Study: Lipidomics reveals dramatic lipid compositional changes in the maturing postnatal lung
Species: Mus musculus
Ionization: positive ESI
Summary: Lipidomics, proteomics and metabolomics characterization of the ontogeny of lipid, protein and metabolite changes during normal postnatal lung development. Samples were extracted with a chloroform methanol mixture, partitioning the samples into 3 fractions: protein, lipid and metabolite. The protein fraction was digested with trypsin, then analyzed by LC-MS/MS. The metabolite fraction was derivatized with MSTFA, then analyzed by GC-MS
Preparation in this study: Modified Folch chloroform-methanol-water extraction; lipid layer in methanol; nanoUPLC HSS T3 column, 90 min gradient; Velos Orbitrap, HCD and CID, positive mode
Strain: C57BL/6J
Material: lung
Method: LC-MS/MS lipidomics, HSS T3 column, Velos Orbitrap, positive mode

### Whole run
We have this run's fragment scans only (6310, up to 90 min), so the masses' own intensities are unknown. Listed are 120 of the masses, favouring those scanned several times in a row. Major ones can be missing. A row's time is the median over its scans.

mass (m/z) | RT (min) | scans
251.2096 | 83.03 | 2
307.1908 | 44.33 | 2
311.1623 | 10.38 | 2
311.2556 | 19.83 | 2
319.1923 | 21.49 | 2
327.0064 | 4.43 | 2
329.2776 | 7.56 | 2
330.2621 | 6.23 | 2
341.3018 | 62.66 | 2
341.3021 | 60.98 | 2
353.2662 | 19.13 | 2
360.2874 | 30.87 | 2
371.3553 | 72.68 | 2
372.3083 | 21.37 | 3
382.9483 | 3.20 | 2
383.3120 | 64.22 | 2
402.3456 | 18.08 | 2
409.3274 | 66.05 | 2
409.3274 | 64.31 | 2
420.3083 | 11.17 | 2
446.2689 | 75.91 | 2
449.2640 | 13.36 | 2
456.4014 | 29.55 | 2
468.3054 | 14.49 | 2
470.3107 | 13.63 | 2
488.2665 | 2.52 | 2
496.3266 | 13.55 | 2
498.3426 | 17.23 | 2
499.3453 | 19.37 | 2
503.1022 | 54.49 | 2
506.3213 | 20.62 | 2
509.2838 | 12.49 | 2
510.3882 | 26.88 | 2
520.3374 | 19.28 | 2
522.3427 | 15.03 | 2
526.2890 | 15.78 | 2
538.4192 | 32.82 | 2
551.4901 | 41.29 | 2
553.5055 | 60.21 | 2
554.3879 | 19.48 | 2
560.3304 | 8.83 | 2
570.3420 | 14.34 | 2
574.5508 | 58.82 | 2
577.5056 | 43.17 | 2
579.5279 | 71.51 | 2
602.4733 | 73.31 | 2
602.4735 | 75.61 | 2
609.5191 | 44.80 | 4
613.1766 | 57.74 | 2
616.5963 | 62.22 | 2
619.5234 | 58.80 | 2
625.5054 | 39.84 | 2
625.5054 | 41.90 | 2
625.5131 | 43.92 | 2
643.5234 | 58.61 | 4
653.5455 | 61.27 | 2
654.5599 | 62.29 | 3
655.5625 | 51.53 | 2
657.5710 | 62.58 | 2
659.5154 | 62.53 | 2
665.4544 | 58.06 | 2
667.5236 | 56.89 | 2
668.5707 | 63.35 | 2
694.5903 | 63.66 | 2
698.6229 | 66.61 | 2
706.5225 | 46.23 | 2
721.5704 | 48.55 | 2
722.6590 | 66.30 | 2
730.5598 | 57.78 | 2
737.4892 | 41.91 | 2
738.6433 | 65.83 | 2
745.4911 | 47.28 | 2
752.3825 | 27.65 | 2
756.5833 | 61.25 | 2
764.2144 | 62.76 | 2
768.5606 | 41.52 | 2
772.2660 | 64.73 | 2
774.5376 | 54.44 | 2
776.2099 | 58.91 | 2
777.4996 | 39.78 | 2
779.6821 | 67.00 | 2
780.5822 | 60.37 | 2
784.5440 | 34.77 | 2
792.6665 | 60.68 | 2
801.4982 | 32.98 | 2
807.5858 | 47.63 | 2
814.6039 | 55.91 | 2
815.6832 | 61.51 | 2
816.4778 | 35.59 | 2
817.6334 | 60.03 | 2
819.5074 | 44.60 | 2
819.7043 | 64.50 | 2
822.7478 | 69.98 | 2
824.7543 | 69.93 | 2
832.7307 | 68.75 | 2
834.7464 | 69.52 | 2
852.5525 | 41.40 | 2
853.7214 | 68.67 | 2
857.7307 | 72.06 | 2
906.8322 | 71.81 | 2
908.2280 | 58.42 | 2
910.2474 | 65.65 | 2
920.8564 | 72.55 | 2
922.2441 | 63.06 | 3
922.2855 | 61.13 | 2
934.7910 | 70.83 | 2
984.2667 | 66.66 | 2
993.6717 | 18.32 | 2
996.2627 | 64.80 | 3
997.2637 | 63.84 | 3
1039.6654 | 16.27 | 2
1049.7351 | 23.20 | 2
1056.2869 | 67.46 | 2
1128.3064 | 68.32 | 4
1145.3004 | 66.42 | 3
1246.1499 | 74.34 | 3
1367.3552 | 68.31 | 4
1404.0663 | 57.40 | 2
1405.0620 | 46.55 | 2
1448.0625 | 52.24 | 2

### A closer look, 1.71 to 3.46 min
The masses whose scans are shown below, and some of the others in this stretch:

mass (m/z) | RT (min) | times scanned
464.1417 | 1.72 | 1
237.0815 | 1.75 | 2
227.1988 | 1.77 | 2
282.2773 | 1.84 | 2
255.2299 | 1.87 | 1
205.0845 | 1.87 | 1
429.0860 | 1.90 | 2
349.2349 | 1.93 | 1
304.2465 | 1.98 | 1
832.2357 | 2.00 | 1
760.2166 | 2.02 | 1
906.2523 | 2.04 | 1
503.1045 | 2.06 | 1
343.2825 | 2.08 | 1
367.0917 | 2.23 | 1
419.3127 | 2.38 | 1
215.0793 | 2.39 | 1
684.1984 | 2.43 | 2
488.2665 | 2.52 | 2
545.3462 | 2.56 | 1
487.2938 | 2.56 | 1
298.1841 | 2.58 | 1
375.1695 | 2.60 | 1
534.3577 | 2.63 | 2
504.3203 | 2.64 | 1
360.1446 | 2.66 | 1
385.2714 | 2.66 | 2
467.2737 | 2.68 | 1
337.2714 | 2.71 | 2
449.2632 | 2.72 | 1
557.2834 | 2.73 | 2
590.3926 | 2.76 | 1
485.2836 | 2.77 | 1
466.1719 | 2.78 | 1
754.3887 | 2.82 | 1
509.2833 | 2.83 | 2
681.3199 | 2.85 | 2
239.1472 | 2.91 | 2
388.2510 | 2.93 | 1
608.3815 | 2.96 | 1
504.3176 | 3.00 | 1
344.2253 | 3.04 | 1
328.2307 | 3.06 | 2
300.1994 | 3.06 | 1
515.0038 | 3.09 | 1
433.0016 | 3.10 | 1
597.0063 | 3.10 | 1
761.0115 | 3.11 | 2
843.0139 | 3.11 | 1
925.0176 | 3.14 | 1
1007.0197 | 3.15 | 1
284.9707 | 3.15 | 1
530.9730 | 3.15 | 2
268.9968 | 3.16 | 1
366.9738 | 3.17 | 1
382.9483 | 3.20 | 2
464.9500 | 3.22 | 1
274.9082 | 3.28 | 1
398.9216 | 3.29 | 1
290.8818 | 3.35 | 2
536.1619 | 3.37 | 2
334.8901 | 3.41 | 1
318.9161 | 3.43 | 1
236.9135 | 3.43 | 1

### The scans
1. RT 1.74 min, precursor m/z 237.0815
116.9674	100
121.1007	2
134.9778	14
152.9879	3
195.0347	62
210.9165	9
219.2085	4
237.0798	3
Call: Likely inorganic or metal-containing ion. (p = 0.93)

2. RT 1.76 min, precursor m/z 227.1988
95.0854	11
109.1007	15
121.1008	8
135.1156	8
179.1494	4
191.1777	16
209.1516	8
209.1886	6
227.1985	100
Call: Ion formula C14H27O2+; adduct and structure open. (p = 0.99).
Fragment ions:
227.1985 = precursor
209.1886 = C14H25O+
191.1777 = C14H23+
121.1008 = C9H13+
109.1007 = C8H13+
95.0854 = C7H11+

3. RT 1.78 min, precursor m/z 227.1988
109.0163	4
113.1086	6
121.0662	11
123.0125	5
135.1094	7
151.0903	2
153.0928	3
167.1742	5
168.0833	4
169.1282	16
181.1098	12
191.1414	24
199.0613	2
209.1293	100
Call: Ion formula C14H27O2+; adduct and structure open. A better scan would help confirm this. Much of the strong signal is not assigned to this ion.

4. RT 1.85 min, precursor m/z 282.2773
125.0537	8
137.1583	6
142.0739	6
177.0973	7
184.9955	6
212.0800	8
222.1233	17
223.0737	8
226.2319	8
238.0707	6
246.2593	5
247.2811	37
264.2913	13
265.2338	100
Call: Tentative composition C18H36NO+. Much of the strong signal is not assigned to this ion.

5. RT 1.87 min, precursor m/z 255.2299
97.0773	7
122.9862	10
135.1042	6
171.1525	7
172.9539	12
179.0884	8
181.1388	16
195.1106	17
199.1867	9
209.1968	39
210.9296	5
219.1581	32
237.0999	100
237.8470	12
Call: Tentative composition C16H31O2+. Much of the strong signal is not assigned to this ion.

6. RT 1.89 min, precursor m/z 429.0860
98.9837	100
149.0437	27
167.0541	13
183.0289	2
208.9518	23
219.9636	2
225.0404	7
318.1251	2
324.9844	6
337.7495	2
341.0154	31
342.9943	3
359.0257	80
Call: Likely siloxane background ion. (p = 0.95)

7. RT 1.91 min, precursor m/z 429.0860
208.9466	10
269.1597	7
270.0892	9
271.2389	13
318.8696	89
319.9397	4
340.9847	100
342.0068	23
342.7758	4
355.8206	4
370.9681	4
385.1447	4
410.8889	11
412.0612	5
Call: Likely siloxane background ion. A better scan would help confirm this. (p = 0.93)

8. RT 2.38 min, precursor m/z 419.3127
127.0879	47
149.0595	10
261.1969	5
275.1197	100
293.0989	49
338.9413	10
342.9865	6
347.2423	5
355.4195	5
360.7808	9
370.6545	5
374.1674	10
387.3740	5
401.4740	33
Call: Tentative composition C26H43O4+. Much of the strong signal is not assigned to this ion.

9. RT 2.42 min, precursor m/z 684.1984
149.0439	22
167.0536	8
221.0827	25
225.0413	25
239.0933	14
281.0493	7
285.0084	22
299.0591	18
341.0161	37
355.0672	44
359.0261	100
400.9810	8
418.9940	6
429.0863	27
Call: Likely siloxane background ion. (p = 0.95)

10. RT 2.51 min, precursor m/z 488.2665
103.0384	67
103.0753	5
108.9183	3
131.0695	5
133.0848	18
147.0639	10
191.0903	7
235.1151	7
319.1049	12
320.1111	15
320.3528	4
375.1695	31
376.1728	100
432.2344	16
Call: By mass alone: 131.0695 C6H11O3+, 103.0753 C5H11O2+, 103.0384 C4H7O3+. No confident formula. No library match.

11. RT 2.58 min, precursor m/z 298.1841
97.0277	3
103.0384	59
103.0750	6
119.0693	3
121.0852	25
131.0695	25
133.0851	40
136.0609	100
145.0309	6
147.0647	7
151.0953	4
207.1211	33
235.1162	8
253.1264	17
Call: Ion C12H28NO7+, likely [M+NH4]+ of C12H24O7; structure open. A better scan would help confirm this. (p = 0.90).
Chance of each structure for C12H24O7 [M+NH4]+:
CCOC(=O)COCCOCCOCCOCCO (0.43)
not listed (0.57)
Fragment ions:
253.1264 = C10H21O7+
235.1162 = C10H19O6+
207.1211 = C9H19O5+
147.0647 = C6H11O4+
133.0851 = C6H13O3+
131.0695 = C6H11O3+
121.0852 = C5H13O3+
103.0750 = C5H11O2+
103.0384 = C4H7O3+

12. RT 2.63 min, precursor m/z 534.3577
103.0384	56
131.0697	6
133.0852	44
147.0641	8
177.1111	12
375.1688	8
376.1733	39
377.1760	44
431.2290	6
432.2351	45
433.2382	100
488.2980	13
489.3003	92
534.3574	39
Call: Precursor loses C2H7N to 489.3003. By mass alone: 133.0852 C6H13O3+, 131.0697 C6H11O3+, 103.0384 C4H7O3+. Often a marker: 133.0852 (polyethylene glycol unit); isomers are possible. No confident formula. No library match.

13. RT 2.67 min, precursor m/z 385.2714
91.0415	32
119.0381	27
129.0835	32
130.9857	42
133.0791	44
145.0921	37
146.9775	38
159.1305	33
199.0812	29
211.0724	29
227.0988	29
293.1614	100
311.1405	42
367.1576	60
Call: Ion formula C25H37O3+; adduct and structure open. A better scan would help confirm this. Much of the strong signal is not assigned to this ion.

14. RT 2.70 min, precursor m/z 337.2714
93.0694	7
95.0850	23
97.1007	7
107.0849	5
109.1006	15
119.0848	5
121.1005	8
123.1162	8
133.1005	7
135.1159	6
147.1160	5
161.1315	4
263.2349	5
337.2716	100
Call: Likely the lipid MG 18:2 (C21H38O4, [M+H-H2O]+). (p = 0.72).
Fragment ions:
337.2716 = precursor
263.2349 = C18H31O+
161.1315 = C12H17+
147.1160 = C11H15+
135.1159 = C10H15+
133.1005 = C10H13+
123.1162 = C9H15+
121.1005 = C9H13+
119.0848 = C9H11+
109.1006 = C8H13+
107.0849 = C8H11+
97.1007 = C7H13+
95.0850 = C7H11+
93.0694 = C7H9+

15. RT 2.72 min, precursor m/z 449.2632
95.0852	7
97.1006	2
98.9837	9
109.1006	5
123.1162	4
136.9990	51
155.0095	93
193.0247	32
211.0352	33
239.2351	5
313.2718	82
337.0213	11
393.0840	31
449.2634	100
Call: By mass alone: 109.1006 C8H13+, 95.0852 C7H11+. Ranked ion formulas (unconfirmed): C22H42O7P+ 0.38. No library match.

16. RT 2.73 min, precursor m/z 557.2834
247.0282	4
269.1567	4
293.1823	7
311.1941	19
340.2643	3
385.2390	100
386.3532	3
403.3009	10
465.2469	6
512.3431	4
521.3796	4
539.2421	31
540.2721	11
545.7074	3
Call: Tentative composition C28H46O9P+. A better scan would help confirm this.

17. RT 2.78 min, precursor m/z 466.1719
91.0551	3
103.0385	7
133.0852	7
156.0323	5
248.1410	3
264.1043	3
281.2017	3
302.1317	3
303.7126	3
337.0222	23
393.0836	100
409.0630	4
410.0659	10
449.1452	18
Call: Precursor loses NH3 to 449.1452. By mass alone: 133.0852 C6H13O3+, 103.0385 C4H7O3+. Ranked ion formulas (unconfirmed): C19H34NO8P2+ 0.14. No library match.

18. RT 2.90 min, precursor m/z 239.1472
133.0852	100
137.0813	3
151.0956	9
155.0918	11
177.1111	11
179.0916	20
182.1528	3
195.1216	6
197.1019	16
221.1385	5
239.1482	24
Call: Tentatively pentaethylene glycol, OCCOCCOCCOCCOCCO (C10H22O6, [M+H]+). The call may need more than this one scan. (p = 0.65).
Chance of each structure for C10H22O6 [M+H]+:
pentaethylene glycol, OCCOCCOCCOCCOCCO (0.65)
not listed (0.35)
Fragment ions:
239.1482 = precursor
195.1216 = C8H19O5+
177.1111 = C8H17O4+
151.0956 = C6H15O4+
133.0852 = C6H13O3+

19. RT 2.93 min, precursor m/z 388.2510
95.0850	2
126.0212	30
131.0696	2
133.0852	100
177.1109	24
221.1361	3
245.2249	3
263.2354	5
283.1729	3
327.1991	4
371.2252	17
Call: [M+NH4]+ of C16H34O9, probably Octaethylene glycol, OCCOCCOCCOCCOCCOCCOCCOCCO. (p = 0.89).
Chance of each structure for C16H34O9 [M+NH4]+:
Octaethylene glycol, OCCOCCOCCOCCOCCOCCOCCOCCO (0.89)
not listed (0.11)
Fragment ions:
371.2252 = C16H35O9+
327.1991 = C14H31O8+ from *OCCOCCOCCOCCOCCOCCOCCO
177.1109 = C8H17O4+ from *CCOCCOCCOCCO
133.0852 = C6H13O3+ from *CCOCCOCCO

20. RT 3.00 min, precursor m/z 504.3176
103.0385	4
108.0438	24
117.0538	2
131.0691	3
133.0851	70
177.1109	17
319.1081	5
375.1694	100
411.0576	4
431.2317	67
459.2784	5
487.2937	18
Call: Tentative composition C29H47NO4P+. (p = 0.80).
Fragment ions:
487.2937 = C29H44O4P+
431.2317 = C25H36O4P+
375.1694 = C21H28O4P+
319.1081 = C17H20O4P+

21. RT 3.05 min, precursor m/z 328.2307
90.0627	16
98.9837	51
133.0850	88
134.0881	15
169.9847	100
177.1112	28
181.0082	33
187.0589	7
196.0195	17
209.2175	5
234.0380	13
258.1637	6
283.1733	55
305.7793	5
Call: Tentative composition C14H34NO7+. A better scan would help confirm this.

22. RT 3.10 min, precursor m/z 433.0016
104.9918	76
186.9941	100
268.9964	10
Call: Reads as salt cluster ion (C10H15O10Na6+). (p = 0.87)

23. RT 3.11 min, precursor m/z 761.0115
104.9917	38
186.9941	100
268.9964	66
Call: Reads as salt cluster ion (C18H27O18Na10+). (p = 0.85)

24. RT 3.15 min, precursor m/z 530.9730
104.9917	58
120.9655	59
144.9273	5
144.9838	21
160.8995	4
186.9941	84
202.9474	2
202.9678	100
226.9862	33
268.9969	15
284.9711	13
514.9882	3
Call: Likely inorganic or metal-containing ion. (p = 0.80)

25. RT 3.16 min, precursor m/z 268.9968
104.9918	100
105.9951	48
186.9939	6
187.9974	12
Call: Reads as salt cluster ion (C6H9O6Na4+). (p = 0.97)

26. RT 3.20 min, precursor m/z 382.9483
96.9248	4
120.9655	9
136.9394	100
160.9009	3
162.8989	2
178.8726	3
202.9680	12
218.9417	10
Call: Likely inorganic or metal-containing ion. (p = 0.80)

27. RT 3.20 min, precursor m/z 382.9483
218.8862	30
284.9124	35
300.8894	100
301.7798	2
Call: Likely inorganic or metal-containing ion. (p = 0.65)

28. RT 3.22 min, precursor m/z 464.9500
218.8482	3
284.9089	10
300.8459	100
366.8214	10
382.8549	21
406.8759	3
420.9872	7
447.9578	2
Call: Likely inorganic or metal-containing ion. (p = 0.65)

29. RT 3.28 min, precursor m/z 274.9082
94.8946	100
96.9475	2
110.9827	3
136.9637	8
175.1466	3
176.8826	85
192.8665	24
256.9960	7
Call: Likely inorganic or metal-containing ion. (p = 0.65)

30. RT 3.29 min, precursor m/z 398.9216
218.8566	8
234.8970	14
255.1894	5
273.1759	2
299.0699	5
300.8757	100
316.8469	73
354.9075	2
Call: Likely inorganic or metal-containing ion. (p = 0.65)

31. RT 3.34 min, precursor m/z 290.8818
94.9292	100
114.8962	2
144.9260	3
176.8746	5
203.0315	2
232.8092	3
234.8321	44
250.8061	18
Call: Likely inorganic or metal-containing ion. (p = 0.80)

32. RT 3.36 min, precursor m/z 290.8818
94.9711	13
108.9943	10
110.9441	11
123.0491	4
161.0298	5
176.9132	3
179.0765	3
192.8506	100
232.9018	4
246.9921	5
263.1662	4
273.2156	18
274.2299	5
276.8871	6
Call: Likely inorganic or metal-containing ion. A better scan would help confirm this. (p = 0.78)

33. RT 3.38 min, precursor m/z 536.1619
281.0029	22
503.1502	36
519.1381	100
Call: Likely siloxane background ion. A better scan would help confirm this. (p = 0.93)

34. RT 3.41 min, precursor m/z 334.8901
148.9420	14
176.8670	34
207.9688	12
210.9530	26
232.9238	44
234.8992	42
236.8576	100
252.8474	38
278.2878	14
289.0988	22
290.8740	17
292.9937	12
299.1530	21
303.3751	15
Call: Likely inorganic or metal-containing ion. (p = 0.65)

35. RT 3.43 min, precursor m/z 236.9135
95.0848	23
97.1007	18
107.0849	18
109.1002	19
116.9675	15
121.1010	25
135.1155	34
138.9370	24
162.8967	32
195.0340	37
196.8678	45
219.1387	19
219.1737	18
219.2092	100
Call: Precursor loses H3PO4 to 138.9370. No confident formula. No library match.

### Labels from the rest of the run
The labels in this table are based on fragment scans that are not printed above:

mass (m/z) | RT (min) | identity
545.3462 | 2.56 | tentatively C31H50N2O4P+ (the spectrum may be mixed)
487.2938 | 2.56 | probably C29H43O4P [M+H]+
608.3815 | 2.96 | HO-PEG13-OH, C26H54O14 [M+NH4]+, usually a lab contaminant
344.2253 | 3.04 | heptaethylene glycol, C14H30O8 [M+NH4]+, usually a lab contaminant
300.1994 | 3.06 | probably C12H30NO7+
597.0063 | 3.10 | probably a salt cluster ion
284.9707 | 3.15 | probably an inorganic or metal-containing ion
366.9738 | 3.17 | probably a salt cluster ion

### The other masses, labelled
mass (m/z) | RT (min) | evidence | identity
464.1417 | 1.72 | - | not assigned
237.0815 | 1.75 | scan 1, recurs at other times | probably an inorganic or metal-containing ion (perhaps background, or a peak's tail)
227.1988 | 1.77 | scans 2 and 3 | C14H27O2+
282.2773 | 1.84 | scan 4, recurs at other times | tentatively C18H36NO+ (the spectrum may be mixed) (perhaps background, or a peak's tail)
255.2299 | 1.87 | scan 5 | tentatively C16H31O2+ (the spectrum may be mixed)
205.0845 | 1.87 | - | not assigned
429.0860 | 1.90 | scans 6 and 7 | probably a siloxane background ion
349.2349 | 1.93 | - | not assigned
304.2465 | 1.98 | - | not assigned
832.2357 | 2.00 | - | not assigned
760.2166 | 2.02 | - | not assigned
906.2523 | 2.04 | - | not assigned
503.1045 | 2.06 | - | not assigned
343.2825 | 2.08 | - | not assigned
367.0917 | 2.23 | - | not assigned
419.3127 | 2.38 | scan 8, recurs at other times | tentatively C26H43O4+ (the spectrum may be mixed) (perhaps background, or a peak's tail)
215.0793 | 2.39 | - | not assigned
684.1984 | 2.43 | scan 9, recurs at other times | probably a siloxane background ion (perhaps background, or a peak's tail)
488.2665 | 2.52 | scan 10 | not assigned
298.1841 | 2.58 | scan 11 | probably C12H24O7 [M+NH4]+
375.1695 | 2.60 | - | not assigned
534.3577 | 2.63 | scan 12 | not assigned
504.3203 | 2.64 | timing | probably [M+NH4]+ of the molecule that gives 487.2938 (C29H43O4P)
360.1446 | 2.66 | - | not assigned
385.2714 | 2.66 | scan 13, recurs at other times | probably C25H37O3+ (the spectrum may be mixed) (perhaps background, or a peak's tail)
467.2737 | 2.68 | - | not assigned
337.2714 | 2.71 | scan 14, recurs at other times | likely MG 18:2, C21H38O4 [M+H-H2O]+ (perhaps background, or a peak's tail)
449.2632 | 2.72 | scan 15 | not assigned
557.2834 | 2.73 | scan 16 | tentatively C28H46O9P+
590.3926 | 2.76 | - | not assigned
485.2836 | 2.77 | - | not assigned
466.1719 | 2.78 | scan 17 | not assigned
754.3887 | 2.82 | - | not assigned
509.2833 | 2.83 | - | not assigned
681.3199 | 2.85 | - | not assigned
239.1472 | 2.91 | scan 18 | tentatively pentaethylene glycol, C10H22O6 [M+H]+, usually a lab contaminant
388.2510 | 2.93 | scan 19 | likely Octaethylene glycol, C16H34O9 [M+NH4]+, usually a lab contaminant
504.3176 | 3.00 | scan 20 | tentatively C29H47NO4P+
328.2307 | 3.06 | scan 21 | tentatively C14H34NO7+
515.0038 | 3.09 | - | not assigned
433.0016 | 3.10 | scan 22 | probably a salt cluster ion
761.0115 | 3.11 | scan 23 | probably a salt cluster ion
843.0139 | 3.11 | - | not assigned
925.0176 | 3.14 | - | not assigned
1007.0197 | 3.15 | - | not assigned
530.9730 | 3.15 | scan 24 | probably an inorganic or metal-containing ion
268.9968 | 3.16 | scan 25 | probably a salt cluster ion
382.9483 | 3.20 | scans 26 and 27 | probably an inorganic or metal-containing ion
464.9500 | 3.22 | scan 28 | probably an inorganic or metal-containing ion
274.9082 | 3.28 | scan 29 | probably an inorganic or metal-containing ion
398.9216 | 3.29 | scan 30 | probably an inorganic or metal-containing ion
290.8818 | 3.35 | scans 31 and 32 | probably an inorganic or metal-containing ion
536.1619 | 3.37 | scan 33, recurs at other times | probably a siloxane background ion (perhaps background, or a peak's tail)
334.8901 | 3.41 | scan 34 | probably an inorganic or metal-containing ion
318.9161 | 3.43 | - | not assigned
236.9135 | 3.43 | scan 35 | not assigned

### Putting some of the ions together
- At 2.56 min, 2 masses probably come from one molecule, C29H43O4P: 487.2938 [M+H]+ and 504.3203 [M+NH4]+.